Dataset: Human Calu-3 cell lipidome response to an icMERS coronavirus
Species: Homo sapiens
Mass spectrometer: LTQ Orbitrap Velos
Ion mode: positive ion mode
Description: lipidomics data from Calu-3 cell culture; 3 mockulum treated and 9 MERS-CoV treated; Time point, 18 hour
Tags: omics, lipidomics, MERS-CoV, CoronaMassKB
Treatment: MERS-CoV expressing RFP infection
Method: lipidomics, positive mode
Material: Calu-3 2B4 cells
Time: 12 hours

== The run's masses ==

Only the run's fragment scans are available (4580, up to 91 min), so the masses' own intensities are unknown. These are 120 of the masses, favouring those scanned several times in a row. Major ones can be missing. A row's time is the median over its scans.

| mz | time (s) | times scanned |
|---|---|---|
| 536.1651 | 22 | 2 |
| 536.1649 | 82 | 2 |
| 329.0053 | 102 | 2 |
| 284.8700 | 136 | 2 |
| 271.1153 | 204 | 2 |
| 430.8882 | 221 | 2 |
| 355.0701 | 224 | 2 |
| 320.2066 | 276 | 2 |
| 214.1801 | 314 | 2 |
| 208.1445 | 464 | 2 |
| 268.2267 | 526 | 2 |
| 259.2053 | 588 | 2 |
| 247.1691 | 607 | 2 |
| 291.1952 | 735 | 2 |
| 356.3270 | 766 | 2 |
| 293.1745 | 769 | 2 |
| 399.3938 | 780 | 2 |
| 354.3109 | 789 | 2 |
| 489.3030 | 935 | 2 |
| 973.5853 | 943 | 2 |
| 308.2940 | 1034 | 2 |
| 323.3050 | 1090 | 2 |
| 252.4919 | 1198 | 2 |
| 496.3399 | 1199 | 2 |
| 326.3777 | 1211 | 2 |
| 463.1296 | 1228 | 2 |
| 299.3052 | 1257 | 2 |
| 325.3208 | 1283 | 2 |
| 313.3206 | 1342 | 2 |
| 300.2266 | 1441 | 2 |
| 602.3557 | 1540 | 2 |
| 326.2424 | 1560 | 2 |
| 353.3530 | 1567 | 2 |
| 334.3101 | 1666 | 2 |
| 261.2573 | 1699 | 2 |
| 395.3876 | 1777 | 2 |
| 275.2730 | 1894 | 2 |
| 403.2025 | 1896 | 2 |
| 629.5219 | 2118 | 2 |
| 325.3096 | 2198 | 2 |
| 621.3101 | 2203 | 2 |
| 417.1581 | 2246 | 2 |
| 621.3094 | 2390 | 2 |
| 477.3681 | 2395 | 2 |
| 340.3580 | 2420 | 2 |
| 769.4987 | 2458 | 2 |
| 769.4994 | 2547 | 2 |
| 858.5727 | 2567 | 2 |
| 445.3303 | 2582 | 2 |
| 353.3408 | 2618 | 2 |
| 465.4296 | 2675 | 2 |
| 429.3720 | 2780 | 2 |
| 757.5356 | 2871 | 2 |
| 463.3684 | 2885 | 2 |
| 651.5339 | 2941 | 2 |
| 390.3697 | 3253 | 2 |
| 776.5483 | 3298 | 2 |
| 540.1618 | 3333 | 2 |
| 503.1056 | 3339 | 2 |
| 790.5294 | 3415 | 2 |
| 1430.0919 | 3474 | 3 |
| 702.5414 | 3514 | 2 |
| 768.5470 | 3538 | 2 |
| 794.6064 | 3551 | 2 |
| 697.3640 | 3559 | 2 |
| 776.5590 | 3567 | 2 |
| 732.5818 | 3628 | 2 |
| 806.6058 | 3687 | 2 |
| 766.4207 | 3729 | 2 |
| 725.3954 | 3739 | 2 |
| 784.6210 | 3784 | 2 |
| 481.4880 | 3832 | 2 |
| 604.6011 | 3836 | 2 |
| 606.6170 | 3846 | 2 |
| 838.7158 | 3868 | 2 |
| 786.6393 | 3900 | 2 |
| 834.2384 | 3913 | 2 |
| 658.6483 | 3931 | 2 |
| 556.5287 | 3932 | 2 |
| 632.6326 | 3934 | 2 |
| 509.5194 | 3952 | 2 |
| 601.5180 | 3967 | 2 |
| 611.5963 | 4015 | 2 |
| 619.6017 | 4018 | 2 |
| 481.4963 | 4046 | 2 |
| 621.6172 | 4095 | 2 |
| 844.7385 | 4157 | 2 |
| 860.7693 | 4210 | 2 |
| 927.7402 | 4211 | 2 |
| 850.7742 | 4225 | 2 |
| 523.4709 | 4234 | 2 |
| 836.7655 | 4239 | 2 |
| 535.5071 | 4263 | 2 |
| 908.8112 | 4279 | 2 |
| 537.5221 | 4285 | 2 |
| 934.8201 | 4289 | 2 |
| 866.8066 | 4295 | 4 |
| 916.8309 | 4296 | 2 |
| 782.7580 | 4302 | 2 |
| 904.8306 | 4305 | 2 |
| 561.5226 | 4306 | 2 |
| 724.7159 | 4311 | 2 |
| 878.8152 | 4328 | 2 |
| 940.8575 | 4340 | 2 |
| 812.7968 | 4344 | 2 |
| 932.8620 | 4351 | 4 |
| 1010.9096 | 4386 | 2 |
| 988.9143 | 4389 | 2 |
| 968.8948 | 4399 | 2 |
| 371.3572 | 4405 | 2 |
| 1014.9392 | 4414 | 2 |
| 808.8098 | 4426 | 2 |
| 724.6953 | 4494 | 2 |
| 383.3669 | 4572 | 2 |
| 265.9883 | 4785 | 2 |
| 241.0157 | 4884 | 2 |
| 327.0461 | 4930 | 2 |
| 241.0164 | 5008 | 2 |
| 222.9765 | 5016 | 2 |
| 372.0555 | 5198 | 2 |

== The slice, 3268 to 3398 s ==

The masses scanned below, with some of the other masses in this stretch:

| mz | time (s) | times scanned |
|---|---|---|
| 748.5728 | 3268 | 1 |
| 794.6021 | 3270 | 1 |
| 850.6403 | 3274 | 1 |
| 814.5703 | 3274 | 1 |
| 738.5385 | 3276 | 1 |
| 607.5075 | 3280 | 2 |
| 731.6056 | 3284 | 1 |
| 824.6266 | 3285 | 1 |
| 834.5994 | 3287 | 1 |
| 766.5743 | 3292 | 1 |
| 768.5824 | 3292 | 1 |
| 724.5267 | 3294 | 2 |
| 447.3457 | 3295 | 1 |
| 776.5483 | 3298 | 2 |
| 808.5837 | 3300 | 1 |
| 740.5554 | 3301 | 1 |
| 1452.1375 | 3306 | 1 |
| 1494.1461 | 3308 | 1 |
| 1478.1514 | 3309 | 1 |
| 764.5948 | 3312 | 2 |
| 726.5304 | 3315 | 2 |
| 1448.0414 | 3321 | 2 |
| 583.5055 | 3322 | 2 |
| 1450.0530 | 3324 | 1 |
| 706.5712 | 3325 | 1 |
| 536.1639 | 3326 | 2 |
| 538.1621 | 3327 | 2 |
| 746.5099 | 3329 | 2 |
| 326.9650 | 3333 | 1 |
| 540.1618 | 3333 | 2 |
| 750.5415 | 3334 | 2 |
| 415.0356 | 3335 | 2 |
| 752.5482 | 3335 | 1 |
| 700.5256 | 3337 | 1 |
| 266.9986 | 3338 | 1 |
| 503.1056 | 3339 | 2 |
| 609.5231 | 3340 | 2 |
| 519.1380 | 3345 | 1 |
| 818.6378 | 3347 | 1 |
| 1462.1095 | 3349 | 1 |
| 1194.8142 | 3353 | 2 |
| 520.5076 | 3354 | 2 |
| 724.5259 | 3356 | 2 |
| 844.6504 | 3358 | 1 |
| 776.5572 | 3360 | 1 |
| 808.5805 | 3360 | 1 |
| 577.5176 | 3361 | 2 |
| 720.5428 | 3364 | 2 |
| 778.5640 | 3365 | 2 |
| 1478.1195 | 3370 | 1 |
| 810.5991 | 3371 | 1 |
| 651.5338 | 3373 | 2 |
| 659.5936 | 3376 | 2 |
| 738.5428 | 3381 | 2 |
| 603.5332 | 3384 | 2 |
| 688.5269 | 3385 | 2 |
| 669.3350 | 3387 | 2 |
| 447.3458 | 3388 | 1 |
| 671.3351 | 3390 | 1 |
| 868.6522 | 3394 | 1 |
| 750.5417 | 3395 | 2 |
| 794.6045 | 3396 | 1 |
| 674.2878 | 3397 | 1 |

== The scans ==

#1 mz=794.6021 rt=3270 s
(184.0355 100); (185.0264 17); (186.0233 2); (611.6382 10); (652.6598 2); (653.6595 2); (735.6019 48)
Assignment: Best ion formula, uncertain: C46H85NO7P+. A better scan would help confirm this.

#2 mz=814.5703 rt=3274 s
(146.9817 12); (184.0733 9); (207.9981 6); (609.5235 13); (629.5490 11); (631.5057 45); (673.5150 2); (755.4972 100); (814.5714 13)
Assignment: C46H82NNaO7P+; most likely C46H82NO7P as [M+Na]+. No structure assigned. Class: Glycerophospholipids.
Peak formulas, by exact mass:
m/z 146.9817 C2H5NaO4P+
m/z 207.9981 C3H8NNaO6P+
m/z 755.4972 C43H73NaO7P+ (C3H9N lost)
m/z 814.5714 precursor

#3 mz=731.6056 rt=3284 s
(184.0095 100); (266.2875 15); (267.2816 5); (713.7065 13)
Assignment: Ion formula C41H84N2O6P+; adduct and structure open. A better scan would help confirm this. Some main peaks are unassigned, so the spectrum may be mixed.

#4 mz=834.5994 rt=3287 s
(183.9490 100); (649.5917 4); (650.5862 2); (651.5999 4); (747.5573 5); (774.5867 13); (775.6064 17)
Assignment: Best ion formula, uncertain: C48H85NO8P+. Some main peaks are unassigned, so the spectrum may be mixed.

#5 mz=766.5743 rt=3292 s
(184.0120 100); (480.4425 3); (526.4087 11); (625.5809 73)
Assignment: Best ion formula, uncertain: C44H81NO7P+. A better scan would help confirm this.

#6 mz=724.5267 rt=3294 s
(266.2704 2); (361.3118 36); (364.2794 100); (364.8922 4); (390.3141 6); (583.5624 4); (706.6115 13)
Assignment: Best ion formula, uncertain: C41H75NO7P+. A better scan would help confirm this.

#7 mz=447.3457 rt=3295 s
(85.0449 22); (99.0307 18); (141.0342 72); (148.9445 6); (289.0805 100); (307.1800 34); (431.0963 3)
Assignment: Best ion formula, uncertain: C28H47O4+. A better scan would help confirm this. Some main peaks are unassigned, so the spectrum may be mixed.

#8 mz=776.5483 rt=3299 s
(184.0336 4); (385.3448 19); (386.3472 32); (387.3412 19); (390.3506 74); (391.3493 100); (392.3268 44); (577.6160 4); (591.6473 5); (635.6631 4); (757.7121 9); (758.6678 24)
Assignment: Best ion formula, uncertain: C45H77NO7P+. The selected precursor is its M+2 isotope peak.

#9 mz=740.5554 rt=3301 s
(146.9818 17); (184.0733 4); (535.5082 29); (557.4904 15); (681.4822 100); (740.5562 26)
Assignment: Tentatively the lipid PC O-32:1 (C40H80NO7P, [M+Na]+).
Peak formulas, by exact mass:
m/z 146.9818 C2H5NaO4P+
m/z 681.4822 C37H71NaO7P+ (C3H9N lost)
m/z 740.5562 precursor

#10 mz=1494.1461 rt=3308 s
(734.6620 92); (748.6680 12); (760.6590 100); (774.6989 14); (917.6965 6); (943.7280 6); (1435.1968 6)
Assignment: Best ion formula, uncertain: C80H164N2NaO16P2+. This ion alone may not settle the call. Some main peaks are unassigned, so the spectrum may be mixed.

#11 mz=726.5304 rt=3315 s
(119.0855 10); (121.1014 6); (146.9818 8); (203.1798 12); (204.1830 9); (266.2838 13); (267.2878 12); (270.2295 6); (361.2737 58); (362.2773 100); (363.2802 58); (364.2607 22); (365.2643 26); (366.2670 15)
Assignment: Best ion formula, uncertain: C41H75NO7P+. The selected precursor is its M+2 isotope peak.

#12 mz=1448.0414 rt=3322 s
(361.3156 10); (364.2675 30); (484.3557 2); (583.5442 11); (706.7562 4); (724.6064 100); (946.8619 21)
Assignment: Best ion formula, uncertain: C82H149N2O14P2+. This ion alone may not settle the call. Some main peaks are unassigned, so the spectrum may be mixed.

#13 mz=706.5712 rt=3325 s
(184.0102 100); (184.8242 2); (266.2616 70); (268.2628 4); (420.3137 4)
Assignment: Best ion formula, uncertain: C39H81NO7P+. A better scan would help confirm this.

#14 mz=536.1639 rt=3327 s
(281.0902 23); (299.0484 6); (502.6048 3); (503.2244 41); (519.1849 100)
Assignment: Reads as siloxane background ion. A better scan would help confirm this.

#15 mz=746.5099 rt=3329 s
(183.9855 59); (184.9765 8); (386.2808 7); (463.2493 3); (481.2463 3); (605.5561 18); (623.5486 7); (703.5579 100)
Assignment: Best ion formula, uncertain: C41H74NNaO7P+. A better scan would help confirm this. Some main peaks are unassigned, so the spectrum may be mixed.

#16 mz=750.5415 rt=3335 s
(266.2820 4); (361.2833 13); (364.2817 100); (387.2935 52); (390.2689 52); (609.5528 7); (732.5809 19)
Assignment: Best ion formula, uncertain: C43H77NO7P+.

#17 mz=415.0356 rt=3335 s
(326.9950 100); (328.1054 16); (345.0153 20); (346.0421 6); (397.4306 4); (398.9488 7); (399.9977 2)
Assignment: Reads as inorganic or metal-containing ion. A better scan would help confirm this.

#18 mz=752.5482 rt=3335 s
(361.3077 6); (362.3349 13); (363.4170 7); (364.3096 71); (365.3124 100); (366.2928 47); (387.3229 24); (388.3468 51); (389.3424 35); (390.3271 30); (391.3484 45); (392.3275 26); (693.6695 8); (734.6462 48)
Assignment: Best ion formula, uncertain: C43H77NO7P+. The selected precursor is its M+2 isotope peak.

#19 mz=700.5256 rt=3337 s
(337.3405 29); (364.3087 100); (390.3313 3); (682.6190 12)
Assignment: Best ion formula, uncertain: C39H75NO7P+. Class: Glycerophospholipids. A better scan would help confirm this.

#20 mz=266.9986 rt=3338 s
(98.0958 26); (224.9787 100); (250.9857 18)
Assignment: Reads as inorganic or metal-containing ion. A better scan would help confirm this.

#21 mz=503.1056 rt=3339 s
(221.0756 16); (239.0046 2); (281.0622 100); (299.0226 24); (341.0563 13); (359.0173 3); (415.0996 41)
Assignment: Reads as siloxane background ion. A better scan would help confirm this.

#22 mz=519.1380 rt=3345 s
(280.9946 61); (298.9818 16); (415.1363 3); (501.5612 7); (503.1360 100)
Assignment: Reads as siloxane background ion. A better scan would help confirm this.

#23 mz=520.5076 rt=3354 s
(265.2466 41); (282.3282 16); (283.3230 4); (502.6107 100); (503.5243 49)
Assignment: Best ion formula, uncertain: C34H66NO2+. A better scan would help confirm this. Some main peaks are unassigned, so the spectrum may be mixed.

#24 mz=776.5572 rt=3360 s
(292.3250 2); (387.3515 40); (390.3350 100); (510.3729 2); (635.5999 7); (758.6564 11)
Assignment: Tentatively the lipid PE O-40:7 (C45H78NO7P, [M+H]+). A better scan would help confirm this.
Peak formulas, by exact mass:
m/z 390.3350 C25H44NO2+

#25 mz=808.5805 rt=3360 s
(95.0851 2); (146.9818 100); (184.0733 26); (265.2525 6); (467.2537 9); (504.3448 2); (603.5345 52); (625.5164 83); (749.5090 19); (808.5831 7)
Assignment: Tentatively the lipid PC 36:2 (C44H84NO8P, [M+Na]+). A better scan would help confirm this.
Peak formulas, by exact mass:
m/z 146.9818 C2H5NaO4P+
m/z 265.2525 C18H33O+
m/z 467.2537 C23H41NaO6P+
m/z 749.5090 C41H75NaO8P+ (C3H9N lost)
m/z 808.5831 precursor

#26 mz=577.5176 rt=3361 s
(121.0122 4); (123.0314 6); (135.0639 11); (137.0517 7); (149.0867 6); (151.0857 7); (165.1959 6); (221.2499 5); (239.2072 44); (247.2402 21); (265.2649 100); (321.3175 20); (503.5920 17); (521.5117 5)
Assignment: Ion formula C37H69O4+; adduct and structure open. A better scan would help confirm this. Some main peaks are unassigned, so the spectrum may be mixed.

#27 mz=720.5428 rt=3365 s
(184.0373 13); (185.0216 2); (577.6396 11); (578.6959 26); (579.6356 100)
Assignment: Best ion formula, uncertain: C39H77NO8P+. The selected precursor is its M+2 isotope peak.

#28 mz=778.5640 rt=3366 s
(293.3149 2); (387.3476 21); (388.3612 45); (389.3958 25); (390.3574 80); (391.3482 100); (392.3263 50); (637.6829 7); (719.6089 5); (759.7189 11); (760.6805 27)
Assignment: Best ion formula, uncertain: C45H79NO7P+. The selected precursor is its M+2 isotope peak.

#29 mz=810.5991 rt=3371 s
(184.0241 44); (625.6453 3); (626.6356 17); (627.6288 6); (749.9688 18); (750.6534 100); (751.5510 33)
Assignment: Best ion formula, uncertain: C46H85NO8P+. Some main peaks are unassigned, so the spectrum may be mixed.

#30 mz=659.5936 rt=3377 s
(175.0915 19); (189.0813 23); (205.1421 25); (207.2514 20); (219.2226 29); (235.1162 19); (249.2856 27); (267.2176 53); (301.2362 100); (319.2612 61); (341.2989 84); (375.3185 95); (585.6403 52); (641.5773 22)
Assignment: Ion formula C43H79O4+; adduct and structure open. A better scan would help confirm this.

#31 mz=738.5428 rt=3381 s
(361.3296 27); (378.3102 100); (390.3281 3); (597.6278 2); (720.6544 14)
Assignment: Best ion formula, uncertain: C42H77NO7P+. A better scan would help confirm this.

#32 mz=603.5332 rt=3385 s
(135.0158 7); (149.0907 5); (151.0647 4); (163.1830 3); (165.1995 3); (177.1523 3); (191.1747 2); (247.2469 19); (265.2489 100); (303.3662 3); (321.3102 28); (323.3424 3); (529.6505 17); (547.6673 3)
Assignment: Best ion formula, uncertain: C39H71O4+. Some main peaks are unassigned, so the spectrum may be mixed.

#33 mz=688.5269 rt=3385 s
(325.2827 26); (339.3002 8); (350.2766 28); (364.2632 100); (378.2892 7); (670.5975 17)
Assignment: Best ion formula, uncertain: C38H75NO7P+. Class: Glycerophospholipids.
Peak formulas, by exact mass:
m/z 364.2632 C25H34NO+

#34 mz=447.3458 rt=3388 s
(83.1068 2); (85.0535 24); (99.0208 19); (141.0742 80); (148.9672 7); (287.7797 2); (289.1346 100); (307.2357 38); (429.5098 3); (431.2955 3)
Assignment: Best ion formula, uncertain: C28H47O4+. A better scan would help confirm this. Some main peaks are unassigned, so the spectrum may be mixed.

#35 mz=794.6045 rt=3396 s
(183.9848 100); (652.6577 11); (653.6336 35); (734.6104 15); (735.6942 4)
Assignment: Best ion formula, uncertain: C46H85NO7P+. Some main peaks are unassigned, so the spectrum may be mixed.

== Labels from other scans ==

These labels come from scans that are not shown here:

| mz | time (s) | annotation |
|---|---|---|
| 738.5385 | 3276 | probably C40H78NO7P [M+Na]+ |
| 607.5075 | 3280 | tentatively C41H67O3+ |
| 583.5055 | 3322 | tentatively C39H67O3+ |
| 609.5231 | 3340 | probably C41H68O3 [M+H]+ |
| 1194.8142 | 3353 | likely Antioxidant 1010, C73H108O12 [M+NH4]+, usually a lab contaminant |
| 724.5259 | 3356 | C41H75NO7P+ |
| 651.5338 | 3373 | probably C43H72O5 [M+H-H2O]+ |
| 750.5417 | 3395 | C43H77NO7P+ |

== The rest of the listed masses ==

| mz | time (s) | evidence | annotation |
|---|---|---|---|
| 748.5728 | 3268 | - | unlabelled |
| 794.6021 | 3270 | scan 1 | tentatively C46H85NO7P+ |
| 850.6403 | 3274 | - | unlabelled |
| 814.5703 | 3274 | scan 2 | probably C46H82NO7P [M+Na]+ |
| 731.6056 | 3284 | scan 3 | probably C41H84N2O6P+ (the spectrum may be mixed) |
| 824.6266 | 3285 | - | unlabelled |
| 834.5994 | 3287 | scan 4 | tentatively C48H85NO8P+ (the spectrum may be mixed) |
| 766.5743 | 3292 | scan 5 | tentatively C44H81NO7P+ |
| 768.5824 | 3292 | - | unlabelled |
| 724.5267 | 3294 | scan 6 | tentatively C41H75NO7P+ |
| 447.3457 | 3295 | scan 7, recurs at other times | tentatively C28H47O4+ (the spectrum may be mixed) (perhaps background, or a peak's tail) |
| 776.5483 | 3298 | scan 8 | perhaps an isotope peak of C45H77NO7P+ |
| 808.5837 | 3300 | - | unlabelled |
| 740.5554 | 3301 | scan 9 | tentatively PC O-32:1, C40H80NO7P [M+Na]+ |
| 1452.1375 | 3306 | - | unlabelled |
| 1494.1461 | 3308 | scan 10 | tentatively C80H164N2NaO16P2+ (the spectrum may be mixed) |
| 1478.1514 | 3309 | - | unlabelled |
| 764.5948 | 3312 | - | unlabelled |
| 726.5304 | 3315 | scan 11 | perhaps an isotope peak of C41H75NO7P+ |
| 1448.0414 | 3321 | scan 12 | tentatively C82H149N2O14P2+ (the spectrum may be mixed) |
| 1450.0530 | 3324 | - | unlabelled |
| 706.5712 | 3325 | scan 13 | tentatively C39H81NO7P+ |
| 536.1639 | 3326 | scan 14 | probably a siloxane background ion |
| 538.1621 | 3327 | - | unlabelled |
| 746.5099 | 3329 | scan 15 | tentatively C41H74NNaO7P+ (the spectrum may be mixed) |
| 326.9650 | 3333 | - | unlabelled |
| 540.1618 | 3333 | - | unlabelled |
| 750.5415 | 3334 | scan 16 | tentatively C43H77NO7P+ |
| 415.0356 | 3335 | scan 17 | probably an inorganic or metal-containing ion |
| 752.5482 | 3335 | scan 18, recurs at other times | perhaps an isotope peak of C43H77NO7P+ (perhaps background, or a peak's tail) |
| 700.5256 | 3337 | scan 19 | tentatively C39H75NO7P+ |
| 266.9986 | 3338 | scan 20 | probably an inorganic or metal-containing ion |
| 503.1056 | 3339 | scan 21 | probably a siloxane background ion |
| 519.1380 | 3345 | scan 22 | probably a siloxane background ion |
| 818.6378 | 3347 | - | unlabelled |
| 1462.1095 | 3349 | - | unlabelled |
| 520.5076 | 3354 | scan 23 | tentatively C34H66NO2+ (the spectrum may be mixed) |
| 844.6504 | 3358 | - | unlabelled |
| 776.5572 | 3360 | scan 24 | tentatively PE O-40:7, C45H78NO7P [M+H]+ |
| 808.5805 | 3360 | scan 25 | tentatively PC 36:2, C44H84NO8P [M+Na]+ |
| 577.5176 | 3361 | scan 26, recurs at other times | probably C37H69O4+ (the spectrum may be mixed) (perhaps background, or a peak's tail) |
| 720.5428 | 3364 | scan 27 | perhaps an isotope peak of C39H77NO8P+ |
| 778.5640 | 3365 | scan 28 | perhaps an isotope peak of C45H79NO7P+ |
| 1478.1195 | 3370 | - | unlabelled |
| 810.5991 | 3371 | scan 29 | tentatively C46H85NO8P+ (the spectrum may be mixed) |
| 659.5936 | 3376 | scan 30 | probably C43H79O4+ |
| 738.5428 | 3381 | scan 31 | tentatively C42H77NO7P+ |
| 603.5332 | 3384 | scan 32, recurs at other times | tentatively C39H71O4+ (the spectrum may be mixed) (perhaps background, or a peak's tail) |
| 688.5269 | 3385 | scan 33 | tentatively C38H75NO7P+ |
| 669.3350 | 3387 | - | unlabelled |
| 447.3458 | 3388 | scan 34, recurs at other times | tentatively C28H47O4+ (the spectrum may be mixed) (perhaps background, or a peak's tail) |
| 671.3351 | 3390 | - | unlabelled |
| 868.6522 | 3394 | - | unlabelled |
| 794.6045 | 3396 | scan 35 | tentatively C46H85NO7P+ (the spectrum may be mixed) |
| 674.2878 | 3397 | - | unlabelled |